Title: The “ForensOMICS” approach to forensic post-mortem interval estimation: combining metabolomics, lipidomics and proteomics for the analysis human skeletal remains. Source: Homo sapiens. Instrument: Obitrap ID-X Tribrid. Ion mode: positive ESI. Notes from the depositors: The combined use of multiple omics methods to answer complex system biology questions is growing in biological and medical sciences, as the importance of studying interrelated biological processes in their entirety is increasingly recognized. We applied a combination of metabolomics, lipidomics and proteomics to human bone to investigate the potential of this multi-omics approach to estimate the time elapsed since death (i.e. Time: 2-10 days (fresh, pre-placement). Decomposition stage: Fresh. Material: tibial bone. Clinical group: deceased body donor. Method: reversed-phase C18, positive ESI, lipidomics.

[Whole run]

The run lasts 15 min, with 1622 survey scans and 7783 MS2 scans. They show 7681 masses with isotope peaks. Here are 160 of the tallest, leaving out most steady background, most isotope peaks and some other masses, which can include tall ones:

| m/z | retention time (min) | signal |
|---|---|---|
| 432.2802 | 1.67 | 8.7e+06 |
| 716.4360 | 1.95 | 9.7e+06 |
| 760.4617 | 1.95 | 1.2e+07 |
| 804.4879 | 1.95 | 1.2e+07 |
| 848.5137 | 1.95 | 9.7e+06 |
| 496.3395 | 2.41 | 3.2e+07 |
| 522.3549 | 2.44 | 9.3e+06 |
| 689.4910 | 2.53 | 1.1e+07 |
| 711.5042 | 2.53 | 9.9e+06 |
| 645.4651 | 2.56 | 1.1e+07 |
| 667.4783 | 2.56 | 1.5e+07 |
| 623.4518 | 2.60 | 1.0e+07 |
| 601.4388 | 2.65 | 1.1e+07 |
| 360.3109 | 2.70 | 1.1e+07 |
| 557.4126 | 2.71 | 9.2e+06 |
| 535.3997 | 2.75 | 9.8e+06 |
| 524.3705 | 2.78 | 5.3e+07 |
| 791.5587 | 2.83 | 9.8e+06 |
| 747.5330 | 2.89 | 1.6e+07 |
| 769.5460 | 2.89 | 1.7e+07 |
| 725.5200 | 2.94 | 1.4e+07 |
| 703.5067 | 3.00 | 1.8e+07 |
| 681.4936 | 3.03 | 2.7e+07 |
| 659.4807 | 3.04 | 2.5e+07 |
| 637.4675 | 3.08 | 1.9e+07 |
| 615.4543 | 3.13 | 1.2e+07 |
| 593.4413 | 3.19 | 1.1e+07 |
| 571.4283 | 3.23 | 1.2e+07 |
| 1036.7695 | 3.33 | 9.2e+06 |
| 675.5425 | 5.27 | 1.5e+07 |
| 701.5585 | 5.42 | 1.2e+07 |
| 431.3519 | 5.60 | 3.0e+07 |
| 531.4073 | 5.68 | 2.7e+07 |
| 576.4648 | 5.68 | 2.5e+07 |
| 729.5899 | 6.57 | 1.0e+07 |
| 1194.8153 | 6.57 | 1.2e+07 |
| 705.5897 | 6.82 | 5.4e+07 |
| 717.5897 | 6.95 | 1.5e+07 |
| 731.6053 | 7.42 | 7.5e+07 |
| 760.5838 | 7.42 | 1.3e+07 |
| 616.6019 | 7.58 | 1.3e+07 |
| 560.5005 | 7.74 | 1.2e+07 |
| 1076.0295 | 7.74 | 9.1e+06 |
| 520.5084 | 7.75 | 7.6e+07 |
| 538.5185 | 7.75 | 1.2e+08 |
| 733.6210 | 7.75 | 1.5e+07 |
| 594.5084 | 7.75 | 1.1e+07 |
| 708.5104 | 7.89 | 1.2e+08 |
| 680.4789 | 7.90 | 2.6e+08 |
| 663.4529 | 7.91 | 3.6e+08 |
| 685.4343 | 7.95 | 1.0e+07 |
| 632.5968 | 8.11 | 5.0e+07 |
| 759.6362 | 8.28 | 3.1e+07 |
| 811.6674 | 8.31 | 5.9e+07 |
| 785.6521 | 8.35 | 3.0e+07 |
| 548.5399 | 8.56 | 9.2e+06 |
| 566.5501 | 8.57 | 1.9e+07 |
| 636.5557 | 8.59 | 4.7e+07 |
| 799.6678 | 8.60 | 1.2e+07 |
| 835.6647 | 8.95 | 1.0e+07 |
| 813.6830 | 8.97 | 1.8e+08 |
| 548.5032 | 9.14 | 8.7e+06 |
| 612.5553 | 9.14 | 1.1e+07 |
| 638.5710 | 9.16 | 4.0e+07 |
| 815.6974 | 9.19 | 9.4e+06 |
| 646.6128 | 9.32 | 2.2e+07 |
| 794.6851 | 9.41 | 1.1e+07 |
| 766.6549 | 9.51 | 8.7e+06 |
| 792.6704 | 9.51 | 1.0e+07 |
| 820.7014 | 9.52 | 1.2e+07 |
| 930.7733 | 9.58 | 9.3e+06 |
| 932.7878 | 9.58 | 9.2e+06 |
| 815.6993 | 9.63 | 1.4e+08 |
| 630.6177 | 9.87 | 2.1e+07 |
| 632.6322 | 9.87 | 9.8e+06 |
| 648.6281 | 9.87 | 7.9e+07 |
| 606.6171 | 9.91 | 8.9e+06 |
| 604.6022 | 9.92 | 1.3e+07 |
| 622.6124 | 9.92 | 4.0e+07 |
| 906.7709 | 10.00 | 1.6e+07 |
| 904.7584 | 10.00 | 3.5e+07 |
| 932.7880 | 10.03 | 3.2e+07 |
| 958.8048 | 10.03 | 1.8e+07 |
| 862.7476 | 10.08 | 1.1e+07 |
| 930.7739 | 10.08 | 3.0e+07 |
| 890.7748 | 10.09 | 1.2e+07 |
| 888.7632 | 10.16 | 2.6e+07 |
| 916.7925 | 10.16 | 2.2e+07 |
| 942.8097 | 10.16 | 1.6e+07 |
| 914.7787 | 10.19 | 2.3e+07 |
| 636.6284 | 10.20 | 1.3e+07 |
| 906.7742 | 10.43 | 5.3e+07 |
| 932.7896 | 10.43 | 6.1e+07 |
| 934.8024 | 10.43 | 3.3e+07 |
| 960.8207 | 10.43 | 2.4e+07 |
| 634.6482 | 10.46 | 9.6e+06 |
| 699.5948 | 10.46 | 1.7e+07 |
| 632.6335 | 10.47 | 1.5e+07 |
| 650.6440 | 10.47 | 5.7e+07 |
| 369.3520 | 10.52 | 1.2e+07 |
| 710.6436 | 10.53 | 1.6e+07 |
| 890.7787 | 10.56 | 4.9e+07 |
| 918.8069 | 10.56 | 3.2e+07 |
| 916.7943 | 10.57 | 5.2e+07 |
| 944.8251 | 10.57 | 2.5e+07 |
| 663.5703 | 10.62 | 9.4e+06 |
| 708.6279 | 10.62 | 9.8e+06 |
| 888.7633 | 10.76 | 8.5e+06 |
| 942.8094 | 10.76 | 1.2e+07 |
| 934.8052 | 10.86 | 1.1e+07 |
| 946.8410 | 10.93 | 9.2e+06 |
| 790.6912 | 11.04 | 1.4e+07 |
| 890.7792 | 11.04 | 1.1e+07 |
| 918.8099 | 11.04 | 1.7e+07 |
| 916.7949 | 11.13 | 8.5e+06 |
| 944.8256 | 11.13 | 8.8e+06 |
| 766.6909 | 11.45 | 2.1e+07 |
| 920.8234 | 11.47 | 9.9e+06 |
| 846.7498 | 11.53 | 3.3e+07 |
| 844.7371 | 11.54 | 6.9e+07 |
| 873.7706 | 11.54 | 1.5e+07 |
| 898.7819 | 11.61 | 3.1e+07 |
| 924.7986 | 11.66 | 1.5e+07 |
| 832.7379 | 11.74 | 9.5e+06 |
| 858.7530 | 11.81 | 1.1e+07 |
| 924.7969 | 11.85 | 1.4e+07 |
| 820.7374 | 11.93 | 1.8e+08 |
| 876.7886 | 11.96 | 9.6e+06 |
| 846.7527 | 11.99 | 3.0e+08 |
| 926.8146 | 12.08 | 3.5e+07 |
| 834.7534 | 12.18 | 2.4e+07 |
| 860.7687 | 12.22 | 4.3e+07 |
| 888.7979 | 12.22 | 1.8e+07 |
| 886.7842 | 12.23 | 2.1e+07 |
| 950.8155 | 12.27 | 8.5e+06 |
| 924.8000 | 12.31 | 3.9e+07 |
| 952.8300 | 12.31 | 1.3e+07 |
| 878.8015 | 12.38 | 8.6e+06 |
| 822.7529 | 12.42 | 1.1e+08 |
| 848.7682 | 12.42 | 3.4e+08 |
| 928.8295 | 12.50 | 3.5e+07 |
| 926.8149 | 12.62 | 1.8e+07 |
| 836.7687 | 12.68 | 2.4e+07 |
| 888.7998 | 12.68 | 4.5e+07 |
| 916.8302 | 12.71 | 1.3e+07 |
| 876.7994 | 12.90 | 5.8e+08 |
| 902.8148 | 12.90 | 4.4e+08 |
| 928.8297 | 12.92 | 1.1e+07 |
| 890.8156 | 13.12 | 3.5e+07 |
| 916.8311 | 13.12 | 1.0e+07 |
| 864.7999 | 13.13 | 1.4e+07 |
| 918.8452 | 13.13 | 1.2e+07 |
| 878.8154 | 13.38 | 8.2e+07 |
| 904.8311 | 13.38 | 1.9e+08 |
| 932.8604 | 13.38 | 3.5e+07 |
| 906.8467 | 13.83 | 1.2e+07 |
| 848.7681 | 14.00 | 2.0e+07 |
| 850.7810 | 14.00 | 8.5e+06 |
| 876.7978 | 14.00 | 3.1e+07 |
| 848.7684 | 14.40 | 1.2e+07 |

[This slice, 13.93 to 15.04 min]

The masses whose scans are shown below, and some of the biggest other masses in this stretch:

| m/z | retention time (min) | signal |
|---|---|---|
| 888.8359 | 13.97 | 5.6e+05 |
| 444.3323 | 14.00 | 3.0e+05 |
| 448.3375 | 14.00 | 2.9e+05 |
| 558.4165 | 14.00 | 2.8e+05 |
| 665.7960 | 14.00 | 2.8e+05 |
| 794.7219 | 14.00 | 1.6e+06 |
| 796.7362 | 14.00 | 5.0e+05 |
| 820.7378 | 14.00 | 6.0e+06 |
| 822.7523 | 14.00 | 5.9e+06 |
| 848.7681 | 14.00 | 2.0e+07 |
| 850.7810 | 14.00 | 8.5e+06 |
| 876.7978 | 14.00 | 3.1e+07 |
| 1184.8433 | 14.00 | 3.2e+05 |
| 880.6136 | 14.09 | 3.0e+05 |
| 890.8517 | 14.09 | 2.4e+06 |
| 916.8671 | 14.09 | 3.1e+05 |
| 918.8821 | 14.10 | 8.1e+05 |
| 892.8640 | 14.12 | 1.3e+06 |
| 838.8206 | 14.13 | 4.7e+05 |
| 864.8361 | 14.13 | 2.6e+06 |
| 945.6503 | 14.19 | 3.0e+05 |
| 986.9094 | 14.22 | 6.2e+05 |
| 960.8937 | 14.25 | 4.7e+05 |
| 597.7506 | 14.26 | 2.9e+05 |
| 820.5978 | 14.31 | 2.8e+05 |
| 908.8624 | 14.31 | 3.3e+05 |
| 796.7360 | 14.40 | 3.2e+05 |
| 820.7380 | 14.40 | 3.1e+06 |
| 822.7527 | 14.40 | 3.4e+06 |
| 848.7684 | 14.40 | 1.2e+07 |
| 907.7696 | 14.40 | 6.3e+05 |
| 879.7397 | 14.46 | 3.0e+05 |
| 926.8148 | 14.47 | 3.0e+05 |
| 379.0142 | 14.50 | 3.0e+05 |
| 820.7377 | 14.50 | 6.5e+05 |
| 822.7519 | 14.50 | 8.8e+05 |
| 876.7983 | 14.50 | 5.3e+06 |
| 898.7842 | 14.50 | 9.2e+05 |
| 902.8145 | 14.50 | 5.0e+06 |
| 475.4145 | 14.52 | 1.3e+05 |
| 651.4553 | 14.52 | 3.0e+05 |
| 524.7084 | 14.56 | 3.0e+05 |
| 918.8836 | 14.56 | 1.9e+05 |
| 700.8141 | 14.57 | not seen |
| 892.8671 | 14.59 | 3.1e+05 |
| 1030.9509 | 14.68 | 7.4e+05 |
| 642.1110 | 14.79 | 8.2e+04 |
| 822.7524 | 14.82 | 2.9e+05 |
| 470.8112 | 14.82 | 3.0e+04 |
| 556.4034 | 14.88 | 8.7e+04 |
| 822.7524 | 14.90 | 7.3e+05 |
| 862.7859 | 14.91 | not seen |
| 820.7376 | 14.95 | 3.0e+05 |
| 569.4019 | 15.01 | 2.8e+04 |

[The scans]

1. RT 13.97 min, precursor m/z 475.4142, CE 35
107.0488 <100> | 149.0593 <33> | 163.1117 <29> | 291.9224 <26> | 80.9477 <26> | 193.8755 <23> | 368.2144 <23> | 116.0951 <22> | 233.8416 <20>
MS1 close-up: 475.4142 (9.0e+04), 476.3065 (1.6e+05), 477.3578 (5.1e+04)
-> Best ion formula, uncertain: C31H55O3+. (p = 0.79).
Candidates for C31H54O3 [M+H]+, with the chance of each: octadecyl 3-(3-tert-butyl-4-hydroxyphenyl)propanoate, CCCCCCCCCCCCCCCCCCOC(=O)CCc1ccc(O)c(C(C)(C)C)c1: 0.42; CCCCCCCCCCCCCCCCCCCCCC(=O)OCCCc1ccc(O)cc1: 0.03; other: 0.55
Peak assignments: m/z 107.0488 C7H7O+; m/z 149.0593 C9H9O2+; m/z 163.1117 C11H15O+

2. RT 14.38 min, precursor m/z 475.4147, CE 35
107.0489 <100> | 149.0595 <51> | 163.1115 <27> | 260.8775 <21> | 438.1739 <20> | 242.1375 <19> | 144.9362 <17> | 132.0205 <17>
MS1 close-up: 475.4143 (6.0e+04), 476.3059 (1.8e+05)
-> Ion C31H55O3+, likely [M+H]+ of C31H54O3; structure open. (p = 0.93). Class: Fatty Acyls.
Candidates for C31H54O3 [M+H]+, with the chance of each: octadecyl 3-(3-tert-butyl-4-hydroxyphenyl)propanoate, CCCCCCCCCCCCCCCCCCOC(=O)CCc1ccc(O)c(C(C)(C)C)c1: 0.48; other: 0.52
Peak assignments: m/z 107.0489 C7H7O+; m/z 149.0595 C9H9O2+; m/z 163.1115 C11H15O+

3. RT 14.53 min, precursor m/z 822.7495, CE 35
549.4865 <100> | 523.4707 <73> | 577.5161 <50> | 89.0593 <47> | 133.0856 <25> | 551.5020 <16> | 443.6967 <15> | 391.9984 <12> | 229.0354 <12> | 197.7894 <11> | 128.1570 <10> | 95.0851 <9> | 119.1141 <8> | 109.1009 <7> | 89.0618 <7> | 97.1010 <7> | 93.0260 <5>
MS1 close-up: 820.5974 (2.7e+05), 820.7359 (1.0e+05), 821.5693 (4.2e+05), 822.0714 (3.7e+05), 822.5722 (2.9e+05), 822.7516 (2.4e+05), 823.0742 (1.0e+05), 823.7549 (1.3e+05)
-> Ion C51H100NO6+, likely [M+NH4]+ of C51H96O6; structure open. (p = 0.98). Class: Glycerolipids.
Peak assignments: m/z 95.0851 C7H11+; m/z 97.1010 C7H13+; m/z 109.1009 C8H13+; m/z 523.4707 C33H63O4+; m/z 549.4865 C35H65O4+; m/z 551.5020 C35H67O4+; m/z 577.5161 C37H69O4+

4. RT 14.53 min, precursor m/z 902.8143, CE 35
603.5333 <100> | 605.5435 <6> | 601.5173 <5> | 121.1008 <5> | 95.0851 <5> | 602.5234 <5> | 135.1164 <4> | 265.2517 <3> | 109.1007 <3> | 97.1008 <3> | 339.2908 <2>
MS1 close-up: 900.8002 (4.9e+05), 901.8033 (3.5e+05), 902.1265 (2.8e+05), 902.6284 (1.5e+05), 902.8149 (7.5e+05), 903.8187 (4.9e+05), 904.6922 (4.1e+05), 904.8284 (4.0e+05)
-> Level 3: TG 54:3 | C57H104O6 | [M+NH4]+.
Peak assignments: m/z 95.0851 C7H11+; m/z 121.1008 C9H13+; m/z 601.5173 C39H69O4+; m/z 603.5333 C39H71O4+

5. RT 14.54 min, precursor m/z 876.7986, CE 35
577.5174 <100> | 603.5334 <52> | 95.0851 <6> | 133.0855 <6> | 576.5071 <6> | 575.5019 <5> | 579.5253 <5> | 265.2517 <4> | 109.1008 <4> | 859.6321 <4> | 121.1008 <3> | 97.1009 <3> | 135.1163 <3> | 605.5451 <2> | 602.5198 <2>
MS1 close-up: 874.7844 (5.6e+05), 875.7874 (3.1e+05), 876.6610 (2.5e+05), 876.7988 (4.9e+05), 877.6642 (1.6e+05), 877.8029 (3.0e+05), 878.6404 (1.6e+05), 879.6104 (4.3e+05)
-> triacylglycerol; TG 52:2; C55H102O6; [M+NH4]+.
Peak assignments: m/z 95.0851 C7H11+; m/z 109.1008 C8H13+; m/z 265.2517 C18H33O+; m/z 575.5019 C37H67O4+; m/z 577.5174 C37H69O4+; m/z 603.5334 C39H71O4+

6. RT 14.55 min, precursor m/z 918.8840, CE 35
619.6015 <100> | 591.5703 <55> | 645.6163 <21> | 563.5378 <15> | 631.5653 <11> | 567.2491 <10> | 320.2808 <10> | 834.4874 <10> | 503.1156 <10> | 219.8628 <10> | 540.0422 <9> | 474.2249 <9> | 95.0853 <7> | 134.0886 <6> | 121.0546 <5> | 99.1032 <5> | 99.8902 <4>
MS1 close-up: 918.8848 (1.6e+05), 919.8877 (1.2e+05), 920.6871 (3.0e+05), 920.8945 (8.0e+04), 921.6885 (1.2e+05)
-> Best ion formula, uncertain: C59H116NO5+.
Peak assignments: m/z 95.0853 C7H11+; m/z 563.5378 C37H71O3+; m/z 591.5703 C39H75O3+; m/z 619.6015 C41H79O3+; m/z 645.6163 C43H81O3+

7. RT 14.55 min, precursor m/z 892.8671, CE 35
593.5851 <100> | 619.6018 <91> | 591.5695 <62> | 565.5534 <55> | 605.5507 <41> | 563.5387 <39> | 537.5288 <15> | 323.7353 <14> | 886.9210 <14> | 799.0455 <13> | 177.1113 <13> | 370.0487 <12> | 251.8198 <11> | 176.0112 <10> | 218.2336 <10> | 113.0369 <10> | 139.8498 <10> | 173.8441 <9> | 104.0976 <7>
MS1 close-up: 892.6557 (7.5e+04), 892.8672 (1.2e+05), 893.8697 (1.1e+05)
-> Best ion formula, uncertain: C57H114NO5+.
Peak assignments: m/z 563.5387 C37H71O3+; m/z 565.5534 C37H73O3+; m/z 591.5695 C39H75O3+; m/z 593.5851 C39H77O3+; m/z 619.6018 C41H79O3+

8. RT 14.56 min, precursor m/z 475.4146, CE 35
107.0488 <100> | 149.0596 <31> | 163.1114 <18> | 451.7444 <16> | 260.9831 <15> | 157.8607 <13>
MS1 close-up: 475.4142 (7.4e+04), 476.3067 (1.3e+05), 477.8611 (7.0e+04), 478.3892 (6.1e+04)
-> Ion C31H55O3+, likely [M+H]+ of C31H54O3; structure open. (p = 0.94). Class: Fatty Acyls.
Candidates for C31H54O3 [M+H]+, with the chance of each: octadecyl 3-(3-tert-butyl-4-hydroxyphenyl)propanoate, CCCCCCCCCCCCCCCCCCOC(=O)CCc1ccc(O)c(C(C)(C)C)c1: 0.53; tetradecyl 3-(3,5-ditert-butyl-4-hydroxyphenyl)propanoate, CCCCCCCCCCCCCCOC(=O)CCc1cc(C(C)(C)C)c(O)c(C(C)(C)C)c1: 0.04; other: 0.43
Peak assignments: m/z 107.0488 C7H7O+; m/z 149.0596 C9H9O2+; m/z 163.1114 C11H15O+

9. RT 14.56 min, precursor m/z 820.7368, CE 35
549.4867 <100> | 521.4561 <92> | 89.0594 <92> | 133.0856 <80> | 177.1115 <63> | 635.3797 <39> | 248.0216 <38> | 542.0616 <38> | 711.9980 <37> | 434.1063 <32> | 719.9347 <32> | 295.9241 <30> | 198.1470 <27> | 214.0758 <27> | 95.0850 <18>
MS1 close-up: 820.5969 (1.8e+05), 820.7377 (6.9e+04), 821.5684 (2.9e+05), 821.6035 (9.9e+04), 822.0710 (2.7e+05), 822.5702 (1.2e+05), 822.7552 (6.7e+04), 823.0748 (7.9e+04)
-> Best ion formula, uncertain: C51H98NO6+.
Peak assignments: m/z 95.0850 C7H11+; m/z 521.4561 C33H61O4+; m/z 549.4867 C35H65O4+

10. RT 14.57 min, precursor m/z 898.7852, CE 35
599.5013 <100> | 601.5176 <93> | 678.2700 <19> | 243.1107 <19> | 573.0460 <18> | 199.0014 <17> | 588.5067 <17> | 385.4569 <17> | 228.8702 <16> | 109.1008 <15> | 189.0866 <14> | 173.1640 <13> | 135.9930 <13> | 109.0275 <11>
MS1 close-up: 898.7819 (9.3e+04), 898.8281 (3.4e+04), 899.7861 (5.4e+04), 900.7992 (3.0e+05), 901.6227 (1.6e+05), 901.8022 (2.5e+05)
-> Ion C57H104NO6+, likely [M+NH4]+ of C57H100O6; structure open. (p = 1.00). Class: Glycerolipids.
Peak assignments: m/z 109.0275 C6H5O2+; m/z 109.1008 C8H13+; m/z 599.5013 C39H67O4+; m/z 601.5176 C39H69O4+

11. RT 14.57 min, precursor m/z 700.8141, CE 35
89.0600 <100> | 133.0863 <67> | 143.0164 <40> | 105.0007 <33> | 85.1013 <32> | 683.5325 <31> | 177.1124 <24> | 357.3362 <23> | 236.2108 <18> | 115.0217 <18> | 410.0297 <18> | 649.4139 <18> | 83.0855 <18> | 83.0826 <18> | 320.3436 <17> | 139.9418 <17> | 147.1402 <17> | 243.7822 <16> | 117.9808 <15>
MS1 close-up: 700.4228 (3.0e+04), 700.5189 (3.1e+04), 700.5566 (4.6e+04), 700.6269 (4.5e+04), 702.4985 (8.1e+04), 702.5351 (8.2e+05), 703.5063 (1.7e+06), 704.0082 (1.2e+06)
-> Low-mass fragments fit 89.0600 C4H9O2+, 85.1013 C6H13+, 83.0855 C6H11+. Possible markers: 89.0600 (polyethylene glycol unit). No formula scored well. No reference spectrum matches.

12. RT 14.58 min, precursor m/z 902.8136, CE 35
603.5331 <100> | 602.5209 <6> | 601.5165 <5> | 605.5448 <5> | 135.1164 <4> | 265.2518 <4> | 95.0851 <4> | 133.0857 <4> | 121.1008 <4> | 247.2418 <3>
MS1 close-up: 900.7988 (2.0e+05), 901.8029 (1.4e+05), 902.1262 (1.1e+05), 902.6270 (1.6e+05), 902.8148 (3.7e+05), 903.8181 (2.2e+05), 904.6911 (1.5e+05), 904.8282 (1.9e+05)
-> triacylglycerol; TG 54:3; C57H104O6; [M+NH4]+.
Peak assignments: m/z 601.5165 C39H69O4+; m/z 603.5331 C39H71O4+

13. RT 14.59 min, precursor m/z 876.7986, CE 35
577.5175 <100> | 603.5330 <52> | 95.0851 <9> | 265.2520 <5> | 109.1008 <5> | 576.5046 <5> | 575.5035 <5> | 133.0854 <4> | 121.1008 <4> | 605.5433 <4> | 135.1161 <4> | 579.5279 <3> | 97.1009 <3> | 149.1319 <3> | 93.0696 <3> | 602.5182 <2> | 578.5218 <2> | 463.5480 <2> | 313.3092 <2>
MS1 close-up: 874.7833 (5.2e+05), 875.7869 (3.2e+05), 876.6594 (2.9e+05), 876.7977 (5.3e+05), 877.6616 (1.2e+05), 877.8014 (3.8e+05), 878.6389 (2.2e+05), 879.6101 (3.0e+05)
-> Lipid: TG 52:2 (C55H102O6, [M+NH4]+). Sum composition; the individual chains are not resolved.
Peak assignments: m/z 95.0851 C7H11+; m/z 109.1008 C8H13+; m/z 121.1008 C9H13+; m/z 265.2520 C18H33O+; m/z 575.5035 C37H67O4+; m/z 577.5175 C37H69O4+; m/z 603.5330 C39H71O4+

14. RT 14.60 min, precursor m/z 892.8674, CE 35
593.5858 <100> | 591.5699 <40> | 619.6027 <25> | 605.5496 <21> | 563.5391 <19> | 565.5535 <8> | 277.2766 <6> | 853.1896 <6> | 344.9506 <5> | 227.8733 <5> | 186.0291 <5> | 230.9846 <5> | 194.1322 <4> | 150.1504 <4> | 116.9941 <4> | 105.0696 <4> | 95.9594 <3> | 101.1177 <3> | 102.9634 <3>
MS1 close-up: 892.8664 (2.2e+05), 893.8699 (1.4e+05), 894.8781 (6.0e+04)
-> Best ion formula, uncertain: C57H114NO5+.
Peak assignments: m/z 563.5391 C37H71O3+; m/z 565.5535 C37H73O3+; m/z 591.5699 C39H75O3+; m/z 593.5858 C39H77O3+; m/z 619.6027 C41H79O3+

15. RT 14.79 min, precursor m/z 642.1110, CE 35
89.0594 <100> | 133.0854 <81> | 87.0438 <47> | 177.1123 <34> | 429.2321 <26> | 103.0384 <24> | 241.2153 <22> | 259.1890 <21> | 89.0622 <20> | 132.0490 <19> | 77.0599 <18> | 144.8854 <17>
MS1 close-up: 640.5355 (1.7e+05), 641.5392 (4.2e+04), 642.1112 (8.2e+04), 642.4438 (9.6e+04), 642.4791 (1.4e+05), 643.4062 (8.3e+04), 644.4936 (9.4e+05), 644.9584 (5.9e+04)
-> Low-mass fragments fit 103.0384 C4H7O3+, 89.0594 C4H9O2+, 87.0438 C4H7O2+, 77.0599 C3H9O2+. Possible markers: 89.0594 (polyethylene glycol unit). No formula scored well. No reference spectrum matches. The spectrum may be mixed.

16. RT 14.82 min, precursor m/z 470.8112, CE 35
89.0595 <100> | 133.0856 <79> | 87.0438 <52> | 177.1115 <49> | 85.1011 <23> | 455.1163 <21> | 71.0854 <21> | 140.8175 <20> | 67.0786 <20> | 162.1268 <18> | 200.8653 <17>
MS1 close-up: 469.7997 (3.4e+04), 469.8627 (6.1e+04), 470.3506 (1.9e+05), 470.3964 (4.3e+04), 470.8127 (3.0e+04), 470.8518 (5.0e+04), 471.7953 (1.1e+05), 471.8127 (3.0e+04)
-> Low-mass fragments fit 162.1268 C11H16N+, 89.0595 C4H9O2+, 87.0438 C4H7O2+, 85.1011 C6H13+, 71.0854 C5H11+. Possible markers: 89.0595 (polyethylene glycol unit). No formula scored well. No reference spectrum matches. The spectrum may be mixed.

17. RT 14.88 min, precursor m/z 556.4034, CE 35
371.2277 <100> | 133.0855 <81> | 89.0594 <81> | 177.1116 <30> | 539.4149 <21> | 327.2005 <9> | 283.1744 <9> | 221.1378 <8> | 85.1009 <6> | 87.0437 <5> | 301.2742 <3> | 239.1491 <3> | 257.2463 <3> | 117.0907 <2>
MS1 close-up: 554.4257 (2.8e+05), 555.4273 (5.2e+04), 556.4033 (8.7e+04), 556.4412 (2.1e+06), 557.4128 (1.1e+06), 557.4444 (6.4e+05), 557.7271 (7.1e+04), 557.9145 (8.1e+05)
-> Low-mass fragments fit 89.0594 C4H9O2+, 85.1009 C6H13+. Possible markers: 89.0594 (polyethylene glycol unit). Formula candidates: C27H58NO10+ 0.27. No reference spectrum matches. The spectrum may be mixed.

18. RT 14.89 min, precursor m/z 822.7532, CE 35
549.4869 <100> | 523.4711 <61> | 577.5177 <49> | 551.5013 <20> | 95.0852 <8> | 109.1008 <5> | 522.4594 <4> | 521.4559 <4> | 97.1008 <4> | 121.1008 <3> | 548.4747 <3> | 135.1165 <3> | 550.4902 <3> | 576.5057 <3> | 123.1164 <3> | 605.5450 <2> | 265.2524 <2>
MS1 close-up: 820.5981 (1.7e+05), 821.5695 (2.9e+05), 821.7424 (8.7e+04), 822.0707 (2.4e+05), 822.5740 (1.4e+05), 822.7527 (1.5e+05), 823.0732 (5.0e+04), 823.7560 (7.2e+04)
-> Ion C51H100NO6+, likely [M+NH4]+ of C51H96O6; structure open. (p = 0.97). Class: Glycerolipids.
Peak assignments: m/z 95.0852 C7H11+; m/z 109.1008 C8H13+; m/z 523.4711 C33H63O4+; m/z 549.4869 C35H65O4+; m/z 551.5013 C35H67O4+; m/z 577.5177 C37H69O4+

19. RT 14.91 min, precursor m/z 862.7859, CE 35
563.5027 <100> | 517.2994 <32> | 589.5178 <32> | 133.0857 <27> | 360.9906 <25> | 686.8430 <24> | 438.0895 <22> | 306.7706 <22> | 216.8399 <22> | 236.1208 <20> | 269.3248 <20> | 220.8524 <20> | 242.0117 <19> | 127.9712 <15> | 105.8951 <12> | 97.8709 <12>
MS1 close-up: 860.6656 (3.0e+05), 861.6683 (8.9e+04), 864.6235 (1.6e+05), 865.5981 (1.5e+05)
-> Best ion formula, uncertain: C54H104NO6+.

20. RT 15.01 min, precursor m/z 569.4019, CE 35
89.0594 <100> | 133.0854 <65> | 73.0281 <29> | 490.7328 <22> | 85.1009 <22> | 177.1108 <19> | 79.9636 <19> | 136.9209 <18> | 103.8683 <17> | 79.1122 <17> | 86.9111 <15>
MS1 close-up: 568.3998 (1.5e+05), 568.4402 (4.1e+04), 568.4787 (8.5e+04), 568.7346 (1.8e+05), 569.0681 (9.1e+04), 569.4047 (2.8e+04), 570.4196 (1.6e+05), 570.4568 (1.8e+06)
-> Best ion formula, uncertain: C32H57O8+. (p = 0.67) The spectrum may be mixed.
Candidates for C32H56O8 [M+H]+, with the chance of each: CC(CCC(=O)OCCOCCOCCOCCO)C1CCC2C3CC(O)C4CC(O)CCC4(C)C3CCC12C: 0.07; CC(CCC(=O)OCCOCCOCCOCCO)C1CCC2C3C(O)CC4CC(O)CCC4(C)C3CCC12C: 0.04; other: 0.89
Peak assignments: m/z 73.0281 C3H5O2+; m/z 85.1009 C6H13+

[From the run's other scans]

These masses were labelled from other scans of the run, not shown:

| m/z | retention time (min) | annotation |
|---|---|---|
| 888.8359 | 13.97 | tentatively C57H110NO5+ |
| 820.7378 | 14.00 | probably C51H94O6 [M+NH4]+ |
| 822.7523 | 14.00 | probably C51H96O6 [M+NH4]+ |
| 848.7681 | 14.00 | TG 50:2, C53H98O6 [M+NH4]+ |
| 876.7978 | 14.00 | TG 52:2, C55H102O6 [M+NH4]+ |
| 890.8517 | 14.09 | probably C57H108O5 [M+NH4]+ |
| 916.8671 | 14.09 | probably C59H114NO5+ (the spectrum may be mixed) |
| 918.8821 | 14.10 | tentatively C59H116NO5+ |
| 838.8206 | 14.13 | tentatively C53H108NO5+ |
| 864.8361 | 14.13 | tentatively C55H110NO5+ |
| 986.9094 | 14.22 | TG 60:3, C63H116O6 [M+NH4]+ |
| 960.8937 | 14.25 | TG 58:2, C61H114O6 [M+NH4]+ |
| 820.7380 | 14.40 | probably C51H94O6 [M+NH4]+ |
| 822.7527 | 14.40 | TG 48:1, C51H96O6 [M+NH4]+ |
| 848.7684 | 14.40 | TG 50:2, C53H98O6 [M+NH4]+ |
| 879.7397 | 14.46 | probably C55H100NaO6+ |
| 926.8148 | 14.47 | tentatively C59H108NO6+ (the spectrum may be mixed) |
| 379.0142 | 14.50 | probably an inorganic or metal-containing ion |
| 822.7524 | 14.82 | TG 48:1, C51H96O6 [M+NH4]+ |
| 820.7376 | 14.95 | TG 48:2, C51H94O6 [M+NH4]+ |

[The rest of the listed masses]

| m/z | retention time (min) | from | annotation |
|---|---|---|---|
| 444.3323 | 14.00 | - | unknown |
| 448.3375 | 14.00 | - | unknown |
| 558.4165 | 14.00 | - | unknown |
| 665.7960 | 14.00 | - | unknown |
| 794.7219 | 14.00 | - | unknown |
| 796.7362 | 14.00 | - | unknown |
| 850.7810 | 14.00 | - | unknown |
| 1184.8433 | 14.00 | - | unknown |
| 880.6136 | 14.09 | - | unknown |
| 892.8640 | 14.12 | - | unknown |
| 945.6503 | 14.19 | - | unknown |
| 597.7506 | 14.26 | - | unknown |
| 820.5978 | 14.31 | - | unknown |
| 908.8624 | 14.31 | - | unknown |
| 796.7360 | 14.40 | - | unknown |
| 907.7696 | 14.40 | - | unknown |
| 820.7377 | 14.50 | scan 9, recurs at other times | tentatively C51H98NO6+ (perhaps background, or a peak's tail) |
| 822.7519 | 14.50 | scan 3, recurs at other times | probably C51H96O6 [M+NH4]+ (perhaps background, or a peak's tail) |
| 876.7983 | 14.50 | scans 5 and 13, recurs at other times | TG 52:2, C55H102O6 [M+NH4]+ (perhaps background, or a peak's tail) |
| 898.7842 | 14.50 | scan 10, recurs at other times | probably C57H100O6 [M+NH4]+ (perhaps background, or a peak's tail) |
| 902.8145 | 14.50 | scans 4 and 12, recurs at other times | TG 54:3, C57H104O6 [M+NH4]+ (perhaps background, or a peak's tail) |
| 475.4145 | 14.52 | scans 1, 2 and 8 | probably C31H54O3 [M+H]+ |
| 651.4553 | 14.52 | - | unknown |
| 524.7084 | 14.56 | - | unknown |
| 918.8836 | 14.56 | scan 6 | tentatively C59H116NO5+ |
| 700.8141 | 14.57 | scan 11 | unknown |
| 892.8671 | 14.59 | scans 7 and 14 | tentatively C57H114NO5+ |
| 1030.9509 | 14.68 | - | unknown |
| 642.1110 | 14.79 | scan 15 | unknown |
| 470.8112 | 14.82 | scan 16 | unknown |
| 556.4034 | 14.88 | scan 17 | unknown |
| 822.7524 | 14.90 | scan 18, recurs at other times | probably C51H96O6 [M+NH4]+ (perhaps background, or a peak's tail) |
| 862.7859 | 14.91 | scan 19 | tentatively C54H104NO6+ (not in the survey scan, so doubtful) |
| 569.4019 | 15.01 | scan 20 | tentatively C32H57O8+ (the spectrum may be mixed) |